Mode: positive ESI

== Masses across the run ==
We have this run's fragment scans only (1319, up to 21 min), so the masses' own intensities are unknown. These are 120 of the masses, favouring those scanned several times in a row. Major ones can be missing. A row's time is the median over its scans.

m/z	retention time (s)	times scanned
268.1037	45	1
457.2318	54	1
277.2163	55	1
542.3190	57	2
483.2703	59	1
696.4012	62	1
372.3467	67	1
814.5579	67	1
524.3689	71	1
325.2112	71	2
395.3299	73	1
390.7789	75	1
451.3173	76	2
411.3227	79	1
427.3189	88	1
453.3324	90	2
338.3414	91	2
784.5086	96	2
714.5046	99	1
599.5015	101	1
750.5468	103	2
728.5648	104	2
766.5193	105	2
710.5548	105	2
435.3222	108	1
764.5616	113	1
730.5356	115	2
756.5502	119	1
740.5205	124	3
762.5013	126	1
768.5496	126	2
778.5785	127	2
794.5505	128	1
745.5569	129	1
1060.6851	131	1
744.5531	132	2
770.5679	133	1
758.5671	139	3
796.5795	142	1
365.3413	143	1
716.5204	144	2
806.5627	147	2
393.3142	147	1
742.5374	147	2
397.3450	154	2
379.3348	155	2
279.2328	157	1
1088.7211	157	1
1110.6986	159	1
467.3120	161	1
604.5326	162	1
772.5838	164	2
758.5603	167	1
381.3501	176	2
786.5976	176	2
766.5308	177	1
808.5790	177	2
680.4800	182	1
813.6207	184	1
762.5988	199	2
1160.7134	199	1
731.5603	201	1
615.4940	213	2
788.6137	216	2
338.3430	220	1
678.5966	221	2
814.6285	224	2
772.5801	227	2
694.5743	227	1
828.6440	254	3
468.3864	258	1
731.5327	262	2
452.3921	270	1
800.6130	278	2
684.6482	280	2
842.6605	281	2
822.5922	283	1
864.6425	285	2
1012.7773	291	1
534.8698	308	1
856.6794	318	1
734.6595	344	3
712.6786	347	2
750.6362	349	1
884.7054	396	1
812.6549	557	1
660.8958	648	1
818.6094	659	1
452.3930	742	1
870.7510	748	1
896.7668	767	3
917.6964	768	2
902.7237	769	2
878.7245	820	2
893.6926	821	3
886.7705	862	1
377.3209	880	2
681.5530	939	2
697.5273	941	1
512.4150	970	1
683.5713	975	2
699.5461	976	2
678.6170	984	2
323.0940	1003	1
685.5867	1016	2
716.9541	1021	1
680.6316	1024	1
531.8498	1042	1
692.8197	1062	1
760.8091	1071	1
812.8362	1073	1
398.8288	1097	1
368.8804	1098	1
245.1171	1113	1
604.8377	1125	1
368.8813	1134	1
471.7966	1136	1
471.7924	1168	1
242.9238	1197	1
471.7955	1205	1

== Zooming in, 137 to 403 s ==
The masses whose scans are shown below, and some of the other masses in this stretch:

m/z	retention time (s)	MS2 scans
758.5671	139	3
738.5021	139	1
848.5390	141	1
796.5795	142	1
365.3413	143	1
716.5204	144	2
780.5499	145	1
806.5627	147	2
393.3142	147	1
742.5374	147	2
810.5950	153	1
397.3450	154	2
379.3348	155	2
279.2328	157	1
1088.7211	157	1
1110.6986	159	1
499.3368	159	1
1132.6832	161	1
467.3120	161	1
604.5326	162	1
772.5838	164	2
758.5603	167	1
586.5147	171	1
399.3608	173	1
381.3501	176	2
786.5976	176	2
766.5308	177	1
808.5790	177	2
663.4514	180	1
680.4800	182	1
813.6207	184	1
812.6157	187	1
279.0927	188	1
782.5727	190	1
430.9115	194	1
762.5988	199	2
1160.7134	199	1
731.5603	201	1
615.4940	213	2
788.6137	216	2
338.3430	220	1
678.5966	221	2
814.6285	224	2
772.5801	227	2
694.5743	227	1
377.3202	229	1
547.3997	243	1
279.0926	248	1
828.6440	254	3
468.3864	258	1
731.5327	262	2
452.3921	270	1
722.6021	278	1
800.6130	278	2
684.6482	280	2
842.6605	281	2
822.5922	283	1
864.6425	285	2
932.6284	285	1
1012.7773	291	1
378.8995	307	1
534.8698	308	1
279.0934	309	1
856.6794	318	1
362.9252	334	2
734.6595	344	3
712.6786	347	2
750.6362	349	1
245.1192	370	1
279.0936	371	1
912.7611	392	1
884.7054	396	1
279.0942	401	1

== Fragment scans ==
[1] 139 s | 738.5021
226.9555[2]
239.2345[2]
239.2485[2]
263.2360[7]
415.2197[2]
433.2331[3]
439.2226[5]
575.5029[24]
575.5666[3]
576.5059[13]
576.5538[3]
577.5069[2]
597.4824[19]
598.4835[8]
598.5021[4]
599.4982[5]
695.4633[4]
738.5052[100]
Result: Probably PE 34:2, C39H74NO8P, as [M+Na]+. Another ion of the same compound would help confirm this. Estimated probability 0.78.
Peak assignments:
  m/z 239.2345 C16H31O+
  m/z 415.2197 C19H37NaO6P+
  m/z 439.2226 C21H37NaO6P+
  m/z 597.4824 C37H66NaO4+
  m/z 695.4633 C37H69NaO8P+ (loss of C2H5N)
  m/z 738.5052 precursor

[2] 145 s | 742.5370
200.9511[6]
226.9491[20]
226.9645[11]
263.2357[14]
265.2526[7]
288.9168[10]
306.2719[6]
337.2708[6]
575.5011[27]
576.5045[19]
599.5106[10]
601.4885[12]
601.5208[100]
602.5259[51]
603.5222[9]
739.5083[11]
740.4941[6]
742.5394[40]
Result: Ion C41H77NO8P+, likely [M+H]+ of C41H76NO8P; structure open. Estimated probability 0.74.
Peak assignments:
  m/z 263.2357 C18H31O+
  m/z 265.2526 C18H33O+
  m/z 337.2708 C21H37O3+
  m/z 601.4885 C38H65O5+
  m/z 601.5208 C39H69O4+
  m/z 602.5259 C35H73NO4P+
  m/z 742.5394 precursor

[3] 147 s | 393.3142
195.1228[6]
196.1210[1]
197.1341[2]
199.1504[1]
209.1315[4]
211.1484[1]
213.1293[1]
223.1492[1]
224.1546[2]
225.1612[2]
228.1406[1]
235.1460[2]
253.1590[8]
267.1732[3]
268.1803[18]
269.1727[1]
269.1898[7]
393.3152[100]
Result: Tentative composition C28H41O+. Estimated probability 0.69.
Peak assignments:
  m/z 197.1341 C15H17+
  m/z 199.1504 C15H19+
  m/z 209.1315 C16H17+
  m/z 211.1484 C16H19+
  m/z 213.1293 C15H17O+
  m/z 223.1492 C17H19+
  m/z 235.1460 C18H19+
  m/z 253.1590 C18H21O+
  m/z 267.1732 C19H23O+
  m/z 269.1898 C19H25O+
  m/z 393.3152 precursor

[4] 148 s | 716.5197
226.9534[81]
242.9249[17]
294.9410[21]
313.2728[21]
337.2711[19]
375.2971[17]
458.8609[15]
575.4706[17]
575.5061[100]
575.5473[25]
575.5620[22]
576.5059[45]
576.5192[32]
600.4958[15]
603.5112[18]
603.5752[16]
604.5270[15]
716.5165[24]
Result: Elutes with scan 1, and the two masses fit one molecule, C39H74NO8P, as [M+Na]+ there and [M+H]+ here. That would make the ion C39H75NO8P+.

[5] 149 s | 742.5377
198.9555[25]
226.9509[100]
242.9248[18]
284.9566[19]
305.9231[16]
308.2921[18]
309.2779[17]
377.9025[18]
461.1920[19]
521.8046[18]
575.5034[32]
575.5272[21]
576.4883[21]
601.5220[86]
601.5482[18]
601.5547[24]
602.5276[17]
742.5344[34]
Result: Tentative composition C41H77NO8P+. A better scan would help confirm this. Some main peaks are unassigned, so the spectrum may be mixed.

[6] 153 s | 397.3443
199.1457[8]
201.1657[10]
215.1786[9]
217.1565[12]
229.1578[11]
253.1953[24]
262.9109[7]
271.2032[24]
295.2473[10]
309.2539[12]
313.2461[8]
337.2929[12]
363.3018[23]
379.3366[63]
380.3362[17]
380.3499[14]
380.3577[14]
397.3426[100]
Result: Formula C23H44N2O3 ([M+H]+), rings plus double bonds: 3. No structure assigned.
Peak assignments:
  m/z 199.1457 C10H19N2O2+
  m/z 201.1657 C15H21+
  m/z 215.1786 C16H23+
  m/z 271.2032 C14H27N2O3+
  m/z 309.2539 C18H33N2O2+ (loss of C5H12O)
  m/z 313.2461 C17H33N2O3+ (loss of C6H12)
  m/z 363.3018 C22H39N2O2+
  m/z 379.3366 C23H43N2O2+ (loss of H2O)
  m/z 397.3426 precursor

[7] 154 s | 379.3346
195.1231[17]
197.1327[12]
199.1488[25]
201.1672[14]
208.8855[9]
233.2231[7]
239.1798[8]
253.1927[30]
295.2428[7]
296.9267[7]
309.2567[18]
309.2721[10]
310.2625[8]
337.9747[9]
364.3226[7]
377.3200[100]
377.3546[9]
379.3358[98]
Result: Elutes with scan 6, and the two masses fit one molecule, C23H44N2O3, as [M+H]+ there and [M+H-H2O]+ here. From this scan alone: Tentative composition C28H43+. A better scan would help confirm this.

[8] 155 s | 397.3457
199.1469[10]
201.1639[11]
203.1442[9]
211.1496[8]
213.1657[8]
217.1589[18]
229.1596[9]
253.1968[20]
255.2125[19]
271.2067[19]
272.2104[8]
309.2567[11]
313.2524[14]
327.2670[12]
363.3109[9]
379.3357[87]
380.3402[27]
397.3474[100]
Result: Candidate ion formulas, none certain: C28H45O+ 0.51; C23H45N2O3+ 0.44. Assuming C28H45O+: assigned ions: 379.3357 C28H43+, 327.2670 C23H35O+, 313.2524 C22H33O+, 309.2567 C23H33+, 271.2067 C19H27O+, 255.2125 C19H27+, 253.1968 C19H25+, 229.1596 C16H21O+, 217.1589 C15H21O+, 213.1657 C16H21+, 211.1496 C16H19+, 203.1442 C14H19O+, 201.1639 C15H21+, 199.1469 C15H19+. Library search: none.

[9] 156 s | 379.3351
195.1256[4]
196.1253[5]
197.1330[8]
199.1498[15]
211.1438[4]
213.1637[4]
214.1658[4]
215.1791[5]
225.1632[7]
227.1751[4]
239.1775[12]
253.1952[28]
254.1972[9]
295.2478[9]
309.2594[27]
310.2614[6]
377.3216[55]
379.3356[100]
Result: Comes out with scan 6, and the two masses fit one molecule, C23H44N2O3, as [M+H]+ there and [M+H-H2O]+ here. From this scan alone: Tentative composition C28H43+. Estimated probability 0.72.
Peak assignments:
  m/z 197.1330 C15H17+
  m/z 199.1498 C15H19+
  m/z 213.1637 C16H21+
  m/z 215.1791 C16H23+
  m/z 225.1632 C17H21+
  m/z 239.1775 C18H23+
  m/z 253.1952 C19H25+
  m/z 309.2594 C23H33+ (loss of C5H10)
  m/z 379.3356 precursor

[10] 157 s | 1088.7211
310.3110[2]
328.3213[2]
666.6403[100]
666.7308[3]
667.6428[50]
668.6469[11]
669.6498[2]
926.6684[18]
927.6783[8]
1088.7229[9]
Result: Tentative composition C54H107NO18P+. A better scan would help confirm this. Estimated probability 0.70.
Structure candidates for C54H106NO18P [M+H]+, most likely first:
  MIPC t18:0/24:0, CCCCCCCCCCCCCCCCCCCCCCC(O)C(=O)NC(COP(=O)(O)OC1C(O)C(O)C(O)C(O)C1OC1OC(CO)C(O)C(O)C1O)C(O)C(O)CCCCCCCCCCCCCC (12%)
  other (88%)
Peak assignments:
  m/z 666.6403 C42H84NO4+
  m/z 926.6684 C48H97NO13P+
  m/z 1088.7229 precursor

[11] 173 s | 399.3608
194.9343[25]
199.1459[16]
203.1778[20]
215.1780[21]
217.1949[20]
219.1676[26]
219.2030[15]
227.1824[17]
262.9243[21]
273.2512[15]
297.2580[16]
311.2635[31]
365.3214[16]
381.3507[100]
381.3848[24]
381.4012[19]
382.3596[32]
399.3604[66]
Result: Candidate ion formulas, none certain: C23H47N2O3+ 0.53. Top candidate: [M+H]+ of C23H46N2O3. Assuming C23H47N2O3+: fragment formulas: 381.3507 C23H45N2O2+, 273.2512 C15H33N2O2+, 217.1949 C16H25+, 199.1459 C10H19N2O2+. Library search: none.

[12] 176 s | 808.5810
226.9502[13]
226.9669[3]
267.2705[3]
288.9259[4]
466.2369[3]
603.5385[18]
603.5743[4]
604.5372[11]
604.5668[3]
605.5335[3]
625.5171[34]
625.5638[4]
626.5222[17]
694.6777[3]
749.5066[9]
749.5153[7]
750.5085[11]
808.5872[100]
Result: Precursor loses C3H9N to 749.5066. Formula: undetermined. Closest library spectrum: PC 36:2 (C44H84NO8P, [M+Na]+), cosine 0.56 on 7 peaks; too weak to name it.

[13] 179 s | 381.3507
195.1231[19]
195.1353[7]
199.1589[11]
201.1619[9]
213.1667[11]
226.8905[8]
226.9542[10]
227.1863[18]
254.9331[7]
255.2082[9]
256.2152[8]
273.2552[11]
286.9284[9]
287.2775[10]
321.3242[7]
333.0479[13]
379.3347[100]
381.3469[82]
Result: Candidate ion formulas, none certain: C23H45N2O2+ 0.25. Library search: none.

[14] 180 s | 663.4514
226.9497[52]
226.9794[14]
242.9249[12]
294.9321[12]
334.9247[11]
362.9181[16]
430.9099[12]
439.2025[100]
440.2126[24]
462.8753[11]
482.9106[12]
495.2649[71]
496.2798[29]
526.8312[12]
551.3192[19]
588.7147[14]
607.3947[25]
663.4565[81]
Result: Tentative composition C42H64O4P+. Another ion of the same compound would help confirm this. Estimated probability 0.57.
Peak assignments:
  m/z 439.2025 C26H32O4P+
  m/z 495.2649 C30H40O4P+
  m/z 607.3947 C38H56O4P+ (loss of C4H8)
  m/z 663.4565 precursor

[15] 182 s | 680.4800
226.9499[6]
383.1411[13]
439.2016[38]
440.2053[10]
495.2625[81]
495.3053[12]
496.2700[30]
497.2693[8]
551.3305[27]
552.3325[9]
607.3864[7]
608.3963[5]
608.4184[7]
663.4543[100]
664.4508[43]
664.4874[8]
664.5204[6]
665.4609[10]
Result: Tentative composition C42H67NO4P+. Estimated probability 0.83. Class: Organic phosphoric acids and derivatives.
Peak assignments:
  m/z 383.1411 C22H24O4P+
  m/z 439.2016 C26H32O4P+
  m/z 495.2625 C30H40O4P+
  m/z 495.3053 C31H44O3P+
  m/z 551.3305 C34H48O4P+
  m/z 607.3864 C38H56O4P+ (loss of C4H11N)
  m/z 608.4184 C38H59NO3P+ (loss of C4H8O)
  m/z 663.4543 C42H64O4P+ (loss of NH3)
  m/z 664.4508 C41H63NO4P+ (loss of CH4)

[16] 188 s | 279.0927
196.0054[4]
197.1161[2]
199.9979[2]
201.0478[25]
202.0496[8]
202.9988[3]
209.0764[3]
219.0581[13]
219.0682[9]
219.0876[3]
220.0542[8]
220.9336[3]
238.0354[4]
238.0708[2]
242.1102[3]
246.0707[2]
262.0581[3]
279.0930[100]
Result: Precursor loses C2H4O2 to 219.0682. Candidate ion formulas, none certain: C12H15N4O2S+ 0.27; C14H16ClN2O2+ 0.15. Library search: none.

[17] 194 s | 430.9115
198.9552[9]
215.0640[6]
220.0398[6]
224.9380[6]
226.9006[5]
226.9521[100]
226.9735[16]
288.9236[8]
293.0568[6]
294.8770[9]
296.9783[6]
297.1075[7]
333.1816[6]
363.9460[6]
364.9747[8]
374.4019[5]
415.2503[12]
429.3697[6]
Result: Candidate ion formulas, none certain: C16H10BrCl2O5+ 0.14. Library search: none.

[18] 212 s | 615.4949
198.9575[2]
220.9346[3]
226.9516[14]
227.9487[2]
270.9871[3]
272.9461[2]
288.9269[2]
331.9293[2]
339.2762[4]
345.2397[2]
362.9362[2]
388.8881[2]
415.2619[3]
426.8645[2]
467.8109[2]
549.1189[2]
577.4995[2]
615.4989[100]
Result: Tentative composition C37H68NaO5+. Another ion of the same compound would help confirm this.

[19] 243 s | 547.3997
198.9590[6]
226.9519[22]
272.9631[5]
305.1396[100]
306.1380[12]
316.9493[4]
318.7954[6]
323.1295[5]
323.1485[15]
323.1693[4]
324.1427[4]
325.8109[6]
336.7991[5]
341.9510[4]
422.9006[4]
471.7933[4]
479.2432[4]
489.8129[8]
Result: [M+H]+ of C33H54O6; a weak lead is Tris(2-ethylhexyl)trimellitate, CCCCC(CC)COC(=O)c1ccc(C(=O)OCC(CC)CCCC)c(C(=O)OCC(CC)CCCC)c1 or something close to it. Estimated probability 0.58.
Structure candidates for C33H54O6 [M+H]+, most likely first:
  Tris(2-ethylhexyl)trimellitate, CCCCC(CC)COC(=O)c1ccc(C(=O)OCC(CC)CCCC)c(C(=O)OCC(CC)CCCC)c1 (45%)
  trioctyl benzene-1,2,4-tricarboxylate, CCCCCCCCOC(=O)c1ccc(C(=O)OCCCCCCCC)c(C(=O)OCCCCCCCC)c1 (4%)
  other (51%)
Peak assignments:
  m/z 305.1396 C17H21O5+
  m/z 323.1485 C17H23O6+

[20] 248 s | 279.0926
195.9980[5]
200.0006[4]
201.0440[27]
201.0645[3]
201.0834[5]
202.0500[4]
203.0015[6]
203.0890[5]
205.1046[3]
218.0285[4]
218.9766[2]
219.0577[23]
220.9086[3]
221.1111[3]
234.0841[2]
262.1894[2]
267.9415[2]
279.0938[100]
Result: Precursor loses C6H6 to 201.0440. Candidate ion formulas, none certain: C12H15N4O2S+ 0.13. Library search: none.

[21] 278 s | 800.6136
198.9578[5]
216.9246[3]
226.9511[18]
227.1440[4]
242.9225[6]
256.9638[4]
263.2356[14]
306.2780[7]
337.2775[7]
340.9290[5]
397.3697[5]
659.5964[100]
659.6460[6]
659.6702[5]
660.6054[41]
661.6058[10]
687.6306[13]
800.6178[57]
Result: Formula: undetermined. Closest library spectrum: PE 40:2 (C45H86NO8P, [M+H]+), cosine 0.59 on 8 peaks; too weak to name it.

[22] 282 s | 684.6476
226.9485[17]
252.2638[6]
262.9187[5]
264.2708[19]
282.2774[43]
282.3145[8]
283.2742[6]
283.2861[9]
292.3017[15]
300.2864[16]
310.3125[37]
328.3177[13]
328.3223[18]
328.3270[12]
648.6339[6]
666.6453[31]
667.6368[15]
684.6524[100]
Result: Candidate ion formulas, none certain: C42H86NO5+ 0.17. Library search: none.

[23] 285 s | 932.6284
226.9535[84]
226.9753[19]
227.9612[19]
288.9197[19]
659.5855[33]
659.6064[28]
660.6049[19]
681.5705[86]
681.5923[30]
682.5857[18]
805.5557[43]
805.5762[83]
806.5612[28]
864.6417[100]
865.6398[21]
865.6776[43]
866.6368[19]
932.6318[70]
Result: Tentative composition C49H91NO13P+.

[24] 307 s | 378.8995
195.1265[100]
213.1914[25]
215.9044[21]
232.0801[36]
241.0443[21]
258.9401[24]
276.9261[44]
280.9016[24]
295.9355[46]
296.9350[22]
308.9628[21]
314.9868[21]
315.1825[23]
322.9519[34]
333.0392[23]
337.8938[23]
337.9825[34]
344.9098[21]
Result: Precursor loses H2S to 344.9098. Formula: undetermined. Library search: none.

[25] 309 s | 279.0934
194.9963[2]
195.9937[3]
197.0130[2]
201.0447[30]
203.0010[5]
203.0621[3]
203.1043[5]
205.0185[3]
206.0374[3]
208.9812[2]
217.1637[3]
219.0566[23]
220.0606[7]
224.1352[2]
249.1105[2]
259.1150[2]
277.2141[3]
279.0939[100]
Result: Tentatively Triphenylphosphine oxide, O=P(c1ccccc1)(c1ccccc1)c1ccccc1 (C18H15OP, [M+H]+).

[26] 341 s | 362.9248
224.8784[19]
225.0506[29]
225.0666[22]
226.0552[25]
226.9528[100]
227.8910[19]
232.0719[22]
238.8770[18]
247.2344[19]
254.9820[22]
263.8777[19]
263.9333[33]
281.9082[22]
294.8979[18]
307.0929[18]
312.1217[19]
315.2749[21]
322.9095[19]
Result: Formula: undetermined. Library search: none.

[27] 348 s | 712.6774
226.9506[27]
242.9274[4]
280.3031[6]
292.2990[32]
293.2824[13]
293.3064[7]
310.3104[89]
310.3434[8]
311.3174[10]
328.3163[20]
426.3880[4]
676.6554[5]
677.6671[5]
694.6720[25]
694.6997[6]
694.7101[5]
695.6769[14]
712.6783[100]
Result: Candidate ion formulas, none certain: C46H86N3O2+ 0.38. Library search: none.

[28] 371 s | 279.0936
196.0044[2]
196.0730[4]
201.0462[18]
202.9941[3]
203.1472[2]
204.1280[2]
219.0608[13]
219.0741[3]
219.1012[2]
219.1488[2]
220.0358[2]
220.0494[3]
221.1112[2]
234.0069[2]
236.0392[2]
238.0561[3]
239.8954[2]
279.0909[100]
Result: Tentatively Triphenylphosphine oxide, O=P(c1ccccc1)(c1ccccc1)c1ccccc1 (C18H15OP, [M+H]+).

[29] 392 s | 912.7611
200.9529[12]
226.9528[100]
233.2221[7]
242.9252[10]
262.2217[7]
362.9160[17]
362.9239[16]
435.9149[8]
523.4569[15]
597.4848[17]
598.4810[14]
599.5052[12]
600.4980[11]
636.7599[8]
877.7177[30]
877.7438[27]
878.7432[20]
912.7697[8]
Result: Tentative composition C57H102NO7+. A better scan would help confirm this. Some main peaks are unassigned, so the spectrum may be mixed.

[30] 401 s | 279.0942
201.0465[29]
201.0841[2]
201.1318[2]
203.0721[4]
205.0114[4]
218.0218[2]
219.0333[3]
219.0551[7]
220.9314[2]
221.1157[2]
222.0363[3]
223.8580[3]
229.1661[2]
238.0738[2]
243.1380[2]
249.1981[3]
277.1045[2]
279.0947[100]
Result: Tentatively Triphenylphosphine oxide, O=P(c1ccccc1)(c1ccccc1)c1ccccc1 (C18H15OP, [M+H]+). Estimated probability 0.56.
Structure candidates for C18H15OP [M+H]+, most likely first:
  Triphenylphosphine oxide, O=P(c1ccccc1)(c1ccccc1)c1ccccc1 (56%)
  other (44%)
Peak assignments:
  m/z 201.0465 C12H10OP+ (loss of C6H6)
  m/z 279.0947 precursor

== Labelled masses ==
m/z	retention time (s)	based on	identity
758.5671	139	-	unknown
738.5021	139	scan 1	likely PE 34:2, C39H74NO8P [M+Na]+
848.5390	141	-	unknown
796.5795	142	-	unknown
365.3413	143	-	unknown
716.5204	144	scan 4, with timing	probably [M+H]+ of the molecule that gives 738.5021 (likely PE 34:2)
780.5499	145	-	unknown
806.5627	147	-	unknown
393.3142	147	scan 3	tentatively C28H41O+
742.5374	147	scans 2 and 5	probably C41H76NO8P [M+H]+
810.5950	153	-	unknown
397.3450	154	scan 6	probably C23H44N2O3 [M+H]+
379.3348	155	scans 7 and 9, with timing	tentatively C28H43+, though it may just be [M+H-H2O]+ of the molecule that gives 397.3450 (C23H44N2O3)
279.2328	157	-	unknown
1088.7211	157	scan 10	tentatively C54H107NO18P+
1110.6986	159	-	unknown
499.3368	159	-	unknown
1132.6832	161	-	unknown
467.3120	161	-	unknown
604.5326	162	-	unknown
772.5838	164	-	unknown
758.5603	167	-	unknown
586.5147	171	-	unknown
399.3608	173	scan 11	unknown
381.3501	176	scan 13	unknown
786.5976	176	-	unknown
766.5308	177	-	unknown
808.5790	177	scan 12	unknown
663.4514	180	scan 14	tentatively C42H64O4P+
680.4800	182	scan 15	tentatively C42H67NO4P+
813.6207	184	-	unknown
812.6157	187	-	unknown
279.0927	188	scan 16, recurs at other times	unknown (perhaps background, or a peak's tail)
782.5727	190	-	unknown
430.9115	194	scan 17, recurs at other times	unknown (perhaps background, or a peak's tail)
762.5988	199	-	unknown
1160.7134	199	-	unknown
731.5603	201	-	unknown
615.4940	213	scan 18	tentatively C37H68NaO5+
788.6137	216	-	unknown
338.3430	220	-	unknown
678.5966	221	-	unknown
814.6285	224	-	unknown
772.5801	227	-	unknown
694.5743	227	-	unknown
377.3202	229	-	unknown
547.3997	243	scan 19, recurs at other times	tentatively Tris(2-ethylhexyl)trimellitate or an isomer, C33H54O6 [M+H]+, usually a lab contaminant (perhaps background, or a peak's tail)
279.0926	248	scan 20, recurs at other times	unknown (perhaps background, or a peak's tail)
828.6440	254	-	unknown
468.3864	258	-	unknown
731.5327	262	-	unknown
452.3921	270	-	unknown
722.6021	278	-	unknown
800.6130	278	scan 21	unknown
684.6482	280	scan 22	unknown
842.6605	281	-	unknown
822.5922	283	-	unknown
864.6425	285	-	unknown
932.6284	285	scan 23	tentatively C49H91NO13P+
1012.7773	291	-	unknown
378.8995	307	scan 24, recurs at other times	unknown (perhaps background, or a peak's tail)
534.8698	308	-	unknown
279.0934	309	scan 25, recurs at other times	tentatively Triphenylphosphine oxide, C18H15OP [M+H]+, usually a lab contaminant (perhaps background, or a peak's tail)
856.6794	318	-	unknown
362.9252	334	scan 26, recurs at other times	unknown (perhaps background, or a peak's tail)
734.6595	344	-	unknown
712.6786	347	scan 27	unknown
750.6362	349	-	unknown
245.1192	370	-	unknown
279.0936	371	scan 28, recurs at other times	tentatively Triphenylphosphine oxide, C18H15OP [M+H]+, usually a lab contaminant (perhaps background, or a peak's tail)
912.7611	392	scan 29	tentatively C57H102NO7+ (the spectrum may be mixed)
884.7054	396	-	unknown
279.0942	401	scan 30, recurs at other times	tentatively Triphenylphosphine oxide, C18H15OP [M+H]+, usually a lab contaminant (perhaps background, or a peak's tail)

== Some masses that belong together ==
- At 139 s, 2 masses probably come from one molecule, likely PE 34:2 (C39H74NO8P): 738.5021 [M+Na]+ and 716.5204 [M+H]+.